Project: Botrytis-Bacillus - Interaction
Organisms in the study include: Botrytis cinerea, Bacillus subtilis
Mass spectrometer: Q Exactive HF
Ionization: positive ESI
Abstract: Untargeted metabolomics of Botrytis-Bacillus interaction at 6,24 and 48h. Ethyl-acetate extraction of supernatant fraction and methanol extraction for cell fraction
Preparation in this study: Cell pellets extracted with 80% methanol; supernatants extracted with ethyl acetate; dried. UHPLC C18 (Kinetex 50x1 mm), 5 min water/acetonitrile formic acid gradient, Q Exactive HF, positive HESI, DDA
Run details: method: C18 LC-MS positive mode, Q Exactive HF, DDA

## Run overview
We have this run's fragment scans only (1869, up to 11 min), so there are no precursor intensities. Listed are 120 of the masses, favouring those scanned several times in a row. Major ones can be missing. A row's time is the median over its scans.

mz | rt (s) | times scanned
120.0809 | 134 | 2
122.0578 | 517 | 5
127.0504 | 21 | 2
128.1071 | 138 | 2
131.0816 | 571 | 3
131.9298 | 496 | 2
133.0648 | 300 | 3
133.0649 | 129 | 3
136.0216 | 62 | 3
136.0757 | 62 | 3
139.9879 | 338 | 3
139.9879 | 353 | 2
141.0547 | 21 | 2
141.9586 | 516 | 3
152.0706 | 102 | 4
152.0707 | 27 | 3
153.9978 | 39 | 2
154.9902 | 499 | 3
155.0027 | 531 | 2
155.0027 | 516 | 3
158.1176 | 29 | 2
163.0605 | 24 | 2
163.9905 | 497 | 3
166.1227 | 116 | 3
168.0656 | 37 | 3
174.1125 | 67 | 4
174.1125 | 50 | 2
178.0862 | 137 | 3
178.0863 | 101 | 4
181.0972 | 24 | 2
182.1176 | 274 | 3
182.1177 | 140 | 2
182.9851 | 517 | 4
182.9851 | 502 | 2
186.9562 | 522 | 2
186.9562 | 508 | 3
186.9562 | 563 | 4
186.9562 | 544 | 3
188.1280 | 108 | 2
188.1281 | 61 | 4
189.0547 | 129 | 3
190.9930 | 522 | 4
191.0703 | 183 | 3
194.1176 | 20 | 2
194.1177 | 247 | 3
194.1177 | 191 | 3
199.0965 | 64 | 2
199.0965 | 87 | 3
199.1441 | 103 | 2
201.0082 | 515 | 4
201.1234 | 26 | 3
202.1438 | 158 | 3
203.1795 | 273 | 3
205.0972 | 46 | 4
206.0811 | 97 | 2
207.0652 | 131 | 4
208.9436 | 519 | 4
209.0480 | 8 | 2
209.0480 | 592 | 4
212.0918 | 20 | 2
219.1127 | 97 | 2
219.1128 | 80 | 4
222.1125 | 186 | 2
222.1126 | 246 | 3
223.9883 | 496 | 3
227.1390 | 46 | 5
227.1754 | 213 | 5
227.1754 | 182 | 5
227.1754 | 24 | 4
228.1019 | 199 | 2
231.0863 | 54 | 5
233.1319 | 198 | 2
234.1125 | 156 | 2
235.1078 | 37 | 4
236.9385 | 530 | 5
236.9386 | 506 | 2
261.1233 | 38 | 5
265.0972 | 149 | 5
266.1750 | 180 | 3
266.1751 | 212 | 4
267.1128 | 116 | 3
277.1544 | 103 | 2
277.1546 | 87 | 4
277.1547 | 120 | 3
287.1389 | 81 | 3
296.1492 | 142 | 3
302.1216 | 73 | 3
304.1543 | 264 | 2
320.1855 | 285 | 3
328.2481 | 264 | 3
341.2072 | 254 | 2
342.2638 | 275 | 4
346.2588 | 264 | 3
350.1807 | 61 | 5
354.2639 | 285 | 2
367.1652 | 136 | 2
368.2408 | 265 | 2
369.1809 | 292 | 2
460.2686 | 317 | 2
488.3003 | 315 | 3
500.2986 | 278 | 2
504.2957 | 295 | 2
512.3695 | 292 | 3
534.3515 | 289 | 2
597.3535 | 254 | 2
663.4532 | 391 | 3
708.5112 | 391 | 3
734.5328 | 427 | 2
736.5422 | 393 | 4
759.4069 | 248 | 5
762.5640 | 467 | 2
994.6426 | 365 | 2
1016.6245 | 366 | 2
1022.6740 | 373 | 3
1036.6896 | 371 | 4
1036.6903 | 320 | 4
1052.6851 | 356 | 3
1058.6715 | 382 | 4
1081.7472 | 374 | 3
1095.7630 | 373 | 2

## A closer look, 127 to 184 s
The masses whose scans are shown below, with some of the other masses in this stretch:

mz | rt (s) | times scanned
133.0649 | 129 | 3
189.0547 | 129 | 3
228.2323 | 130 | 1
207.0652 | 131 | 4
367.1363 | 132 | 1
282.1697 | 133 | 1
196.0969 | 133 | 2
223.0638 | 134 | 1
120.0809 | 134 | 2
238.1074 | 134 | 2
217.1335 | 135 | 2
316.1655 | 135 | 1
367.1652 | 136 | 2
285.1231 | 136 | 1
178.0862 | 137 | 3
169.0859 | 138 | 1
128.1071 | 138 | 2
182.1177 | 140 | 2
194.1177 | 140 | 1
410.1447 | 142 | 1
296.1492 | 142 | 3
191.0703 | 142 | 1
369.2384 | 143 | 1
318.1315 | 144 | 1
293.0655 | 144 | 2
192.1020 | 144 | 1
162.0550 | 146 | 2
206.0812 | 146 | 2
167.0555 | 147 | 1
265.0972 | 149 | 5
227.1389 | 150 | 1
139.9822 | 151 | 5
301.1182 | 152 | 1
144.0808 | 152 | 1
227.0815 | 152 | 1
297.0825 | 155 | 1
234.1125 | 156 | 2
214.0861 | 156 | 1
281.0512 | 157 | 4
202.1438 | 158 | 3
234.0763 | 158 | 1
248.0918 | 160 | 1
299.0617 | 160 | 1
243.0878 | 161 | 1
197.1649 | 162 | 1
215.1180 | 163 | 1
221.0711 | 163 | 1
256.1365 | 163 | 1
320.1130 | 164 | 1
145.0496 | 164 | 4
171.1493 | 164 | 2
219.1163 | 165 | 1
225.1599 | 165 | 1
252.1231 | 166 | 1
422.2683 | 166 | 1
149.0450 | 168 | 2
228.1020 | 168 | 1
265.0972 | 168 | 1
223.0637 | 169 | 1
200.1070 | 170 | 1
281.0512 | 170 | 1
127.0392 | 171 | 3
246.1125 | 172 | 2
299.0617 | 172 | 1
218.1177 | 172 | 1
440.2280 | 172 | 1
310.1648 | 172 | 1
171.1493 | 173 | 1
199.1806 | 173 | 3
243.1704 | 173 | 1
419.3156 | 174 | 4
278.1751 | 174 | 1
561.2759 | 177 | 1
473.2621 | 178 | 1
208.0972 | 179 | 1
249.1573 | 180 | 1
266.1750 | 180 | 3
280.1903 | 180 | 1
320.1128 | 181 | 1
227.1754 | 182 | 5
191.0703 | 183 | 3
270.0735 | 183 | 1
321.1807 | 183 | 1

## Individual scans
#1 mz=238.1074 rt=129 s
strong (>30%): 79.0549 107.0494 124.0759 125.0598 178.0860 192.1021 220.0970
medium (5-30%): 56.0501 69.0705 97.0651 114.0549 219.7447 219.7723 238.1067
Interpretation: The ion is C12H16NO4+. (p = 0.99).
Fragment ions:
56.0501 C3H6N+
69.0705 C5H9+
79.0549 C6H7+
97.0651 C6H9O+
107.0494 C7H7O+
114.0549 C5H8NO2+
124.0759 C7H10NO+
125.0598 C7H9O2+
178.0860 C10H12NO2+ (loss of C2H4O2)
192.1021 C11H14NO2+ (loss of CH2O2)
220.0970 C12H14NO3+ (loss of H2O)
238.1067 C12H16NO4+ precursor

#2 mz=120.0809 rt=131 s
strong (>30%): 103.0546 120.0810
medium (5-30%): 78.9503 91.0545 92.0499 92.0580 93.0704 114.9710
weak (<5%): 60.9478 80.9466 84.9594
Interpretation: The ion is C8H10N+. (p = 1.00).
Fragment ions:
91.0545 C7H7+ (loss of CH3N)
92.0499 C6H6N+ (loss of C2H4)
93.0704 C7H9+ (loss of HCN)
103.0546 C8H7+ (loss of NH3)
120.0810 C8H10N+ precursor

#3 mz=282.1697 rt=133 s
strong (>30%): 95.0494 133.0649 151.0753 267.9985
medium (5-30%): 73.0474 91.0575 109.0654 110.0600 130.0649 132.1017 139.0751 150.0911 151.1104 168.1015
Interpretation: Likely formula C15H23NO4 ([M+H]+, ion C15H24NO4+). (p = 0.86).
Fragment ions:
95.0494 C6H7O+
109.0654 C7H9O+
110.0600 C6H8NO+
130.0649 C9H8N+
132.1017 C6H14NO2+
133.0649 C9H9O+
139.0751 C8H11O2+
150.0911 C9H12NO+
151.0753 C9H11O2+
168.1015 C9H14NO2+

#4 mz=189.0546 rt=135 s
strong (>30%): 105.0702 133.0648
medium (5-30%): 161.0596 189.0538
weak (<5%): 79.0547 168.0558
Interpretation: The ion is C11H9O3+. (p = 1.00).
Fragment ions:
105.0702 C8H9+ (loss of C3O3)
133.0648 C9H9O+ (loss of C2O2)
161.0596 C10H9O2+ (loss of CO)
189.0538 C11H9O3+ precursor

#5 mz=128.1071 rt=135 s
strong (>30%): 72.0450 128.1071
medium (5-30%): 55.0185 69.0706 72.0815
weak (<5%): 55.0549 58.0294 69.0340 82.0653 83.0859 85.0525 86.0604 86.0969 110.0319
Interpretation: The ion is C7H14NO+. (p = 1.00). Class: Carboxylic acids and derivatives.
Fragment ions:
55.0185 C3H3O+ (loss of C4H11N)
58.0294 C2H4NO+ (loss of C5H10)
69.0706 C5H9+ (loss of C2H5NO)
72.0450 C3H6NO+ (loss of C4H8)
72.0815 C4H10N+ (loss of C3H4O)
128.1071 C7H14NO+ precursor

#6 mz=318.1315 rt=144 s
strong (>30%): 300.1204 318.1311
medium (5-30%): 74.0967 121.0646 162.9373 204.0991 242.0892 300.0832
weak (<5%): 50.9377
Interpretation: The ion is C15H21NNaO5+. Another ion of the same compound would help confirm this. (p = 0.97).
Fragment ions:
74.0967 C4H12N+
121.0646 C8H9O+
204.0991 C10H15NNaO2+
300.1204 C15H19NNaO4+ (loss of H2O)
318.1311 C15H21NNaO5+ precursor

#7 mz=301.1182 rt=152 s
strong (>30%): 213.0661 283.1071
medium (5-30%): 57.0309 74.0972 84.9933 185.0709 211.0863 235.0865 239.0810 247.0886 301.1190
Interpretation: The ion is C16H17N2O4+.

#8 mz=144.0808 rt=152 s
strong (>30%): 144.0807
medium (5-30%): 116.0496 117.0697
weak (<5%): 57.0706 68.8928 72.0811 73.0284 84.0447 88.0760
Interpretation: The ion is C10H10N+. (p = 1.00).
Fragment ions:
116.0496 C8H6N+ (loss of C2H4)
117.0697 C9H9+ (loss of HCN)
144.0807 C10H10N+ precursor

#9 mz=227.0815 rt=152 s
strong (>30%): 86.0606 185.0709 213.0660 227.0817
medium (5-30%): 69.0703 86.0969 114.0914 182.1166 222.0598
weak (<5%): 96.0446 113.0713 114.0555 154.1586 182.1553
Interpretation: Likely formula C13H10N2O2 ([M+H]+, ion C13H11N2O2+). (p = 1.00).
Candidates for C13H10N2O2 [M+H]+, with the chance of each:
methyl 9H-pyrido[3,4-b]indole-3-carboxylate, COC(=O)c1cc2c(cn1)[nH]c1ccccc12 0.49
COC(=O)c1nccc2c1[nH]c1ccccc12 0.23
other 0.28
Fragment ions:
185.0709 C11H9N2O+ (loss of C2H2O)
213.0660 C12H9N2O2+ (loss of CH2)
227.0817 C13H11N2O2+ precursor

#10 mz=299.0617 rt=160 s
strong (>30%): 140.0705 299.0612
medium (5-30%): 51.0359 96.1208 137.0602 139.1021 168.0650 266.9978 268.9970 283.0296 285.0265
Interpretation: Ion formula probably C12H16N2O3PS+. This scan alone may not settle the call.

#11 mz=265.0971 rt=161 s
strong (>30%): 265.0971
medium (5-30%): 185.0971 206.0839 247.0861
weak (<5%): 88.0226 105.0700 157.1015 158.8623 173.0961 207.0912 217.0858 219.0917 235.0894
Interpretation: Likely formula C16H12N2O2 ([M+H]+, ion C16H13N2O2+).

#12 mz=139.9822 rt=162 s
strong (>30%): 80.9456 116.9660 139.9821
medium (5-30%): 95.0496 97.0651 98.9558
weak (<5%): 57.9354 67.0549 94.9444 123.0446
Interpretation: Likely inorganic or metal-containing ion. (p = 0.80)

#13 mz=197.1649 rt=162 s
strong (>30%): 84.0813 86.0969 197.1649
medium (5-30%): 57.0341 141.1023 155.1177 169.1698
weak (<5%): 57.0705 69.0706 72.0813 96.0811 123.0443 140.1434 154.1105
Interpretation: The ion is C11H21N2O+. (p = 1.00).
Fragment ions:
57.0341 C3H5O+
57.0705 C4H9+
69.0706 C5H9+
72.0813 C4H10N+
84.0813 C5H10N+
86.0969 C5H12N+
96.0811 C6H10N+
140.1434 C9H18N+ (loss of C2H3NO)
141.1023 C7H13N2O+ (loss of C4H8)
155.1177 C8H15N2O+ (loss of C3H6)
169.1698 C10H21N2+ (loss of CO)
197.1649 C11H21N2O+ precursor

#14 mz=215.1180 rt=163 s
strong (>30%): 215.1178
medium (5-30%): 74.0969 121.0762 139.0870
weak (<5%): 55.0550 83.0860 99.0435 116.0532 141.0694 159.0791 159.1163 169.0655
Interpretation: Likely formula C13H14N2O ([M+H]+, ion C13H15N2O+). (p = 0.94).
Candidates for C13H14N2O [M+H]+, with the chance of each:
4-[(5,6-dimethylpyrazin-2-yl)methyl]phenol, Cc1ncc(Cc2ccc(O)cc2)nc1C 0.11
Cc1cnc(C)c(Cc2ccc(O)cc2)n1 (in silico) 0.05
other 0.84
Fragment ions:
55.0550 C4H7+
83.0860 C6H11+
121.0762 C7H9N2+ (loss of C6H6O)
139.0870 C7H11N2O+ (loss of C6H4)
141.0694 C11H9+ (loss of C2H6N2O)
159.1163 C12H15+ (loss of CN2O)
169.0655 C12H9O+ (loss of CH6N2)
215.1178 C13H15N2O+ precursor

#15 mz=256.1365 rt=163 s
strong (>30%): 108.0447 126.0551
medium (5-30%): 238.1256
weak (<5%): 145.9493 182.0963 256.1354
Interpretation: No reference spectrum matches. Ranked ion formulas (unconfirmed): C13H22NO2S+ 0.90. If right, neutral C13H21NO2S, [M+H]+. Under C13H22NO2S+: peaks explained: 238.1256 C13H20NOS+, 126.0551 C6H8NO2+, 108.0447 C6H6NO+. Mass differences fit H2O to 238.1256.

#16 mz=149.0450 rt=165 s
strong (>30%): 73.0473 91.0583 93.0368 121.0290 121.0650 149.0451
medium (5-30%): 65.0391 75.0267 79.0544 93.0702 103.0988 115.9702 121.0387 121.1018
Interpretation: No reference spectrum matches. No formula scored well. Fragments with one fitting formula: 79.0544 C6H7+.

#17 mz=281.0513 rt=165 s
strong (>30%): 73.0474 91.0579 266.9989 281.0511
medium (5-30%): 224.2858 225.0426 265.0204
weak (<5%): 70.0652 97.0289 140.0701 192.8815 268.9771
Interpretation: Likely siloxane background ion. (p = 0.95)

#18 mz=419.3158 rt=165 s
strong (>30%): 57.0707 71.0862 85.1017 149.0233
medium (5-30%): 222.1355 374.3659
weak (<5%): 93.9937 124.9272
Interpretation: Likely formula C26H42O4 ([M+H]+, ion C26H43O4+). (p = 0.97). Class: Benzene and substituted derivatives.
Fragment ions:
57.0707 C4H9+
71.0862 C5H11+
85.1017 C6H13+
149.0233 C8H5O3+

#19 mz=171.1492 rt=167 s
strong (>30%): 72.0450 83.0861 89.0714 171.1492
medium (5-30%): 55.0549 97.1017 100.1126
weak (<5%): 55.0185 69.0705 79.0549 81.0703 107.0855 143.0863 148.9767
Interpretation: Likely formula C9H18N2O ([M+H]+, ion C9H19N2O+). (p = 0.89).
Candidates for C9H18N2O [M+H]+, with the chance of each:
3-Cyclohexyl-1,1-dimethylurea, CN(C)C(=O)NC1CCCCC1 0.28
other 0.72
Fragment ions:
55.0549 C4H7+
69.0705 C5H9+
72.0450 C3H6NO+ (loss of C6H13N)
79.0549 C6H7+
83.0861 C6H11+ (loss of C3H8N2O)
89.0714 C3H9N2O+ (loss of C6H10)
97.1017 C7H13+ (loss of C2H6N2O)
100.1126 C6H14N+ (loss of C3H5NO)
171.1492 C9H19N2O+ precursor

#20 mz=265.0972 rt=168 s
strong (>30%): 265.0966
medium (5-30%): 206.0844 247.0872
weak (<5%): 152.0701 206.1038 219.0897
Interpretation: Likely formula C16H12N2O2 ([M+H]+, ion C16H13N2O2+). (p = 0.81).
Candidates for C16H12N2O2 [M+H]+, with the chance of each:
Perlolyrine, OCc1ccc(-c2nccc3c2[nH]c2ccccc23)o1 0.41
OCc1ccc(-c2nccc3[nH]c4ccccc4c23)o1 0.09
6,7-dihydroindolo[2,3-a]quinolizine-3-carboxylic acid, O=C(O)C1=CN2CCC3=c4ccccc4=NC3=C2C=C1 0.04
other 0.46
Fragment ions:
206.0844 C14H10N2+•
247.0872 C16H11N2O+ (loss of H2O)
265.0966 C16H13N2O2+ precursor

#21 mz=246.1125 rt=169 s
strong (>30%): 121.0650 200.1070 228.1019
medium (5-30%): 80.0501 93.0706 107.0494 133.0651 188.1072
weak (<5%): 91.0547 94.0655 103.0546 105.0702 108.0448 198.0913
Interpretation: The ion is C14H16NO3+. (p = 1.00).
Fragment ions:
80.0501 C5H6N+
93.0706 C7H9+
94.0655 C6H8N+
107.0494 C7H7O+
121.0650 C8H9O+
133.0651 C9H9O+
188.1072 C12H14NO+ (loss of C2H2O2)
200.1070 C13H14NO+ (loss of CH2O2)
228.1019 C14H14NO2+ (loss of H2O)

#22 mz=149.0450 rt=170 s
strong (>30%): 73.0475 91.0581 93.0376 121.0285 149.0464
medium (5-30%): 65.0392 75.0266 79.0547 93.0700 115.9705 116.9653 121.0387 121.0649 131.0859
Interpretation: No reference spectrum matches. No formula scored well. Fragments with one fitting formula: 79.0547 C6H7+.

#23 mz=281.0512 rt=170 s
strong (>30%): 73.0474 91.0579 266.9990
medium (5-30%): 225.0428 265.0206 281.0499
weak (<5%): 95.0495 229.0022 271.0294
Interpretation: Likely siloxane background ion. (p = 0.95)

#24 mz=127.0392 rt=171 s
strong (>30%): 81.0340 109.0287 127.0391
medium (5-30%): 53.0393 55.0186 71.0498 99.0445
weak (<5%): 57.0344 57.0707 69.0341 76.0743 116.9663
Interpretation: The ion is C6H7O3+. (p = 1.00).
Fragment ions:
53.0393 C4H5+ (loss of C2H2O3)
55.0186 C3H3O+ (loss of C3H4O2)
71.0498 C4H7O+ (loss of C2O2)
81.0340 C5H5O+ (loss of CH2O2)
99.0445 C5H7O2+ (loss of CO)
109.0287 C6H5O2+ (loss of H2O)
127.0391 C6H7O3+ precursor

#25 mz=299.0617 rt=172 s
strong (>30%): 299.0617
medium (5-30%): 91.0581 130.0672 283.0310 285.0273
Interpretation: Ion formula probably C12H16N2O3PS+. (p = 0.54).
Fragment ions:
91.0581 C4H11S+
283.0310 C11H12N2O3PS+ (loss of CH4)
299.0617 C12H16N2O3PS+ precursor

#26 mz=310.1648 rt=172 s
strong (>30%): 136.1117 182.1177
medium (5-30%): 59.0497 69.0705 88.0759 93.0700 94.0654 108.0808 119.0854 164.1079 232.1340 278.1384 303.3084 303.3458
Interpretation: The ion is C16H24NO5+. (p = 0.96).
Fragment ions:
59.0497 C3H7O+
69.0705 C5H9+
88.0759 C4H10NO+
93.0700 C7H9+
94.0654 C6H8N+
108.0808 C7H10N+
119.0854 C9H11+
136.1117 C9H14N+
164.1079 C10H14NO+
182.1177 C10H16NO2+
232.1340 C14H18NO2+ (loss of C2H6O3)
278.1384 C15H20NO4+ (loss of CH4O)

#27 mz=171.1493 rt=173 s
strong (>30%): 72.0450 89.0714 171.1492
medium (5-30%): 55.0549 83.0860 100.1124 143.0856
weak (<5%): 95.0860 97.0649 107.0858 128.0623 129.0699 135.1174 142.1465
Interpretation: Likely formula C9H18N2O ([M+H]+, ion C9H19N2O+). (p = 0.91).
Candidates for C9H18N2O [M+H]+, with the chance of each:
3-Cyclohexyl-1,1-dimethylurea, CN(C)C(=O)NC1CCCCC1 0.49
other 0.51
Fragment ions:
55.0549 C4H7+
72.0450 C3H6NO+ (loss of C6H13N)
83.0860 C6H11+ (loss of C3H8N2O)
89.0714 C3H9N2O+ (loss of C6H10)
97.0649 C6H9O+ (loss of C3H10N2)
100.1124 C6H14N+ (loss of C3H5NO)
171.1492 C9H19N2O+ precursor

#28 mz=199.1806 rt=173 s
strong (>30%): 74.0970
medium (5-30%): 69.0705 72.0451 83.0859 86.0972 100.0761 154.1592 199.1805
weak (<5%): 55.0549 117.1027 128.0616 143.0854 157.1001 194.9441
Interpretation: The ion is C11H23N2O+. (p = 1.00). Class: Organic carbonic acids and derivatives. Possibly formed in the source.
Fragment ions:
69.0705 C5H9+
72.0451 C3H6NO+
74.0970 C4H12N+
83.0859 C6H11+
86.0972 C5H12N+
100.0761 C5H10NO+ (loss of C6H13N)
154.1592 C10H20N+ (loss of CH3NO)
199.1805 C11H23N2O+ precursor

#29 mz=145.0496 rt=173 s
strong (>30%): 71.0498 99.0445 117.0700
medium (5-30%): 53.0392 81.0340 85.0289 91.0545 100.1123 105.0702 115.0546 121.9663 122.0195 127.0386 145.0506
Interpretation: The ion is C6H9O4+. Possibly formed in the source. (p = 1.00).
Fragment ions:
53.0392 C4H5+ (loss of C2H4O4)
71.0498 C4H7O+ (loss of C2H2O3)
81.0340 C5H5O+ (loss of CH2O2 + H2O)
85.0289 C4H5O2+ (loss of C2H4O2)
99.0445 C5H7O2+ (loss of CH2O2)
127.0386 C6H7O3+ (loss of H2O)
145.0506 C6H9O4+ precursor

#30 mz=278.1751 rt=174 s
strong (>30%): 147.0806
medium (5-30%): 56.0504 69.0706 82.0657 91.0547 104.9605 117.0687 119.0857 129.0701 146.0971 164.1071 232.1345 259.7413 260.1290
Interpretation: The ion is C16H24NO3+. (p = 1.00).
Fragment ions:
56.0504 C3H6N+
69.0706 C5H9+
82.0657 C5H8N+
91.0547 C7H7+
119.0857 C9H11+
129.0701 C10H9+
146.0971 C10H12N+
147.0806 C10H11O+
164.1071 C10H14NO+
232.1345 C14H18NO2+ (loss of C2H6O)

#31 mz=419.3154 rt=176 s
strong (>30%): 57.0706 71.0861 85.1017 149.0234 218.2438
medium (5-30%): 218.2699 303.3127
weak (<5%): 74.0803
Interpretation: Likely formula C26H42O4 ([M+H]+, ion C26H43O4+). (p = 0.96).
Fragment ions:
57.0706 C4H9+
71.0861 C5H11+
85.1017 C6H13+
149.0234 C8H5O3+

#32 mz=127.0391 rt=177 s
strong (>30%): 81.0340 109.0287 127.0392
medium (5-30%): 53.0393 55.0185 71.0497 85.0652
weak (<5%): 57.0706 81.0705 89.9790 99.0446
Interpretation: The ion is C6H7O3+. (p = 1.00).
Fragment ions:
53.0393 C4H5+ (loss of C2H2O3)
55.0185 C3H3O+ (loss of C3H4O2)
71.0497 C4H7O+ (loss of C2O2)
81.0340 C5H5O+ (loss of CH2O2)
109.0287 C6H5O2+ (loss of H2O)
127.0392 C6H7O3+ precursor

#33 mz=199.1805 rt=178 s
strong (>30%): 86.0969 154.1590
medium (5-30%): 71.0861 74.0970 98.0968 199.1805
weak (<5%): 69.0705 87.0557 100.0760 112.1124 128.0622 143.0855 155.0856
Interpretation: The ion is C11H23N2O+. Possibly formed in the source. (p = 0.98).
Fragment ions:
69.0705 C5H9+
71.0861 C5H11+
74.0970 C4H12N+
86.0969 C5H12N+
98.0968 C6H12N+
154.1590 C10H20N+ (loss of CH3NO)
199.1805 C11H23N2O+ precursor

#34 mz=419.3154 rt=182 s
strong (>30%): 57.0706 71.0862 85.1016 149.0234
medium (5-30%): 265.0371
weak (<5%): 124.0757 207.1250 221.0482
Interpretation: Likely formula C26H42O4 ([M+H]+, ion C26H43O4+). (p = 0.98). Class: Benzene and substituted derivatives.
Fragment ions:
57.0706 C4H9+
71.0862 C5H11+
85.1016 C6H13+
149.0234 C8H5O3+

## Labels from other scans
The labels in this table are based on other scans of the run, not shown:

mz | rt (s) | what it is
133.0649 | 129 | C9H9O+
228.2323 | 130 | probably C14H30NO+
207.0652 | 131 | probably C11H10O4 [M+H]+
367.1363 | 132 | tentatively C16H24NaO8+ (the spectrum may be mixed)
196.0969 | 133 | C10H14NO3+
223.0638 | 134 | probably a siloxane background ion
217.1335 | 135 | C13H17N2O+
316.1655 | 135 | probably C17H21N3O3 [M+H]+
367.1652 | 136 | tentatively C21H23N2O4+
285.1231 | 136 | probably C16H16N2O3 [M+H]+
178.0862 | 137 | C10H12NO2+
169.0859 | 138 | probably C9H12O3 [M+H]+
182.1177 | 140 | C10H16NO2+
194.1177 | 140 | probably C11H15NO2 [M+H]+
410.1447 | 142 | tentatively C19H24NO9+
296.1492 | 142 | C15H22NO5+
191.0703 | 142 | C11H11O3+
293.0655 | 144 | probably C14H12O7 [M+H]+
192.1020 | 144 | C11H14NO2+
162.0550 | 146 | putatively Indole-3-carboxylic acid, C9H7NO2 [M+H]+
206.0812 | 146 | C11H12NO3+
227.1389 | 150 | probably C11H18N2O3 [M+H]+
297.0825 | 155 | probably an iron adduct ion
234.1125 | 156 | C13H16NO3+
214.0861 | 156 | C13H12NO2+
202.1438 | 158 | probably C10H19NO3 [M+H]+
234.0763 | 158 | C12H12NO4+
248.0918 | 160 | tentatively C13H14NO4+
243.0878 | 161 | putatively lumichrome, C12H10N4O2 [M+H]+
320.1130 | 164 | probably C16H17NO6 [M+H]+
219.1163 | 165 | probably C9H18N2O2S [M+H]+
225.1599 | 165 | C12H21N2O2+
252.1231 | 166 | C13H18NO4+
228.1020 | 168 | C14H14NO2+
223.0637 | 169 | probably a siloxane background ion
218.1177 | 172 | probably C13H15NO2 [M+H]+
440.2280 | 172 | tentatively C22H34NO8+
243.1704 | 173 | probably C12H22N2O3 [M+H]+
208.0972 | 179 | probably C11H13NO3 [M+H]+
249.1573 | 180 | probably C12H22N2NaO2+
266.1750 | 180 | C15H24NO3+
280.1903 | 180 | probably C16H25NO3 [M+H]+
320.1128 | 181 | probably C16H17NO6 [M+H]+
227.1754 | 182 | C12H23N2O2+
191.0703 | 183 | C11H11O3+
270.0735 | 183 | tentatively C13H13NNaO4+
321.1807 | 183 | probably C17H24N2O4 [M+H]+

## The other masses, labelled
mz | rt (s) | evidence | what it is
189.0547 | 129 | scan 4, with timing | probably [M+H-H2O]+ of the molecule that gives 207.0652 (C11H10O4)
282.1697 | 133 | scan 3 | probably C15H23NO4 [M+H]+
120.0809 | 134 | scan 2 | C8H10N+
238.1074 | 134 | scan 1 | C12H16NO4+
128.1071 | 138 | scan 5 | C7H14NO+
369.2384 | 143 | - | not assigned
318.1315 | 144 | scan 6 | probably C15H21NNaO5+
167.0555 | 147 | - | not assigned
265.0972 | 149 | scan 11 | probably C16H12N2O2 [M+H]+
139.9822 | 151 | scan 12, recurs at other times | probably an inorganic or metal-containing ion (perhaps background, or a peak's tail)
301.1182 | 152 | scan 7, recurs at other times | probably C16H17N2O4+ (perhaps background, or a peak's tail)
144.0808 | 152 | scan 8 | C10H10N+
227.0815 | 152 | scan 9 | probably C13H10N2O2 [M+H]+
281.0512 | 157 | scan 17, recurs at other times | probably a siloxane background ion (perhaps background, or a peak's tail)
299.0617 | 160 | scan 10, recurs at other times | tentatively C12H16N2O3PS+ (perhaps background, or a peak's tail)
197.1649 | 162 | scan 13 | C11H21N2O+
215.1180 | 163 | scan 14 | probably C13H14N2O [M+H]+
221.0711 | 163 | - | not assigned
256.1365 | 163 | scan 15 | not assigned
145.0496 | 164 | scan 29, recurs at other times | C6H9O4+ (perhaps background, or a peak's tail)
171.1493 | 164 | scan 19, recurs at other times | probably C9H18N2O [M+H]+ (perhaps background, or a peak's tail)
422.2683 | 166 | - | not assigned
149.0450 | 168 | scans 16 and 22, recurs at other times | not assigned (perhaps background, or a peak's tail)
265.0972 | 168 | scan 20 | probably C16H12N2O2 [M+H]+
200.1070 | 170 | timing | probably [M+H-H2O]+ of the molecule that gives 218.1177 (C13H15NO2)
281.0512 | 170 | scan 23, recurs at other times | probably a siloxane background ion (perhaps background, or a peak's tail)
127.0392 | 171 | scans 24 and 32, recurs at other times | C6H7O3+ (perhaps background, or a peak's tail)
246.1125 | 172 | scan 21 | C14H16NO3+
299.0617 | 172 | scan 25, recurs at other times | tentatively C12H16N2O3PS+ (perhaps background, or a peak's tail)
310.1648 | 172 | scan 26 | C16H24NO5+
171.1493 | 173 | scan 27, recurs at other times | probably C9H18N2O [M+H]+ (perhaps background, or a peak's tail)
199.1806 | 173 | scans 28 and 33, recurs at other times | C11H23N2O+ (perhaps background, or a peak's tail)
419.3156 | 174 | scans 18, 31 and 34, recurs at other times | probably C26H42O4 [M+H]+ (perhaps background, or a peak's tail)
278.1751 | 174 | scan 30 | C16H24NO3+
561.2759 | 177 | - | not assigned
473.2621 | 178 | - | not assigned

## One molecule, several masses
- At 131 s, 2 masses probably come from one molecule, C11H10O4: 207.0652 [M+H]+ and 189.0547 [M+H-H2O]+.
- At 172 s, 2 masses probably come from one molecule, C13H15NO2: 218.1177 [M+H]+ and 200.1070 [M+H-H2O]+.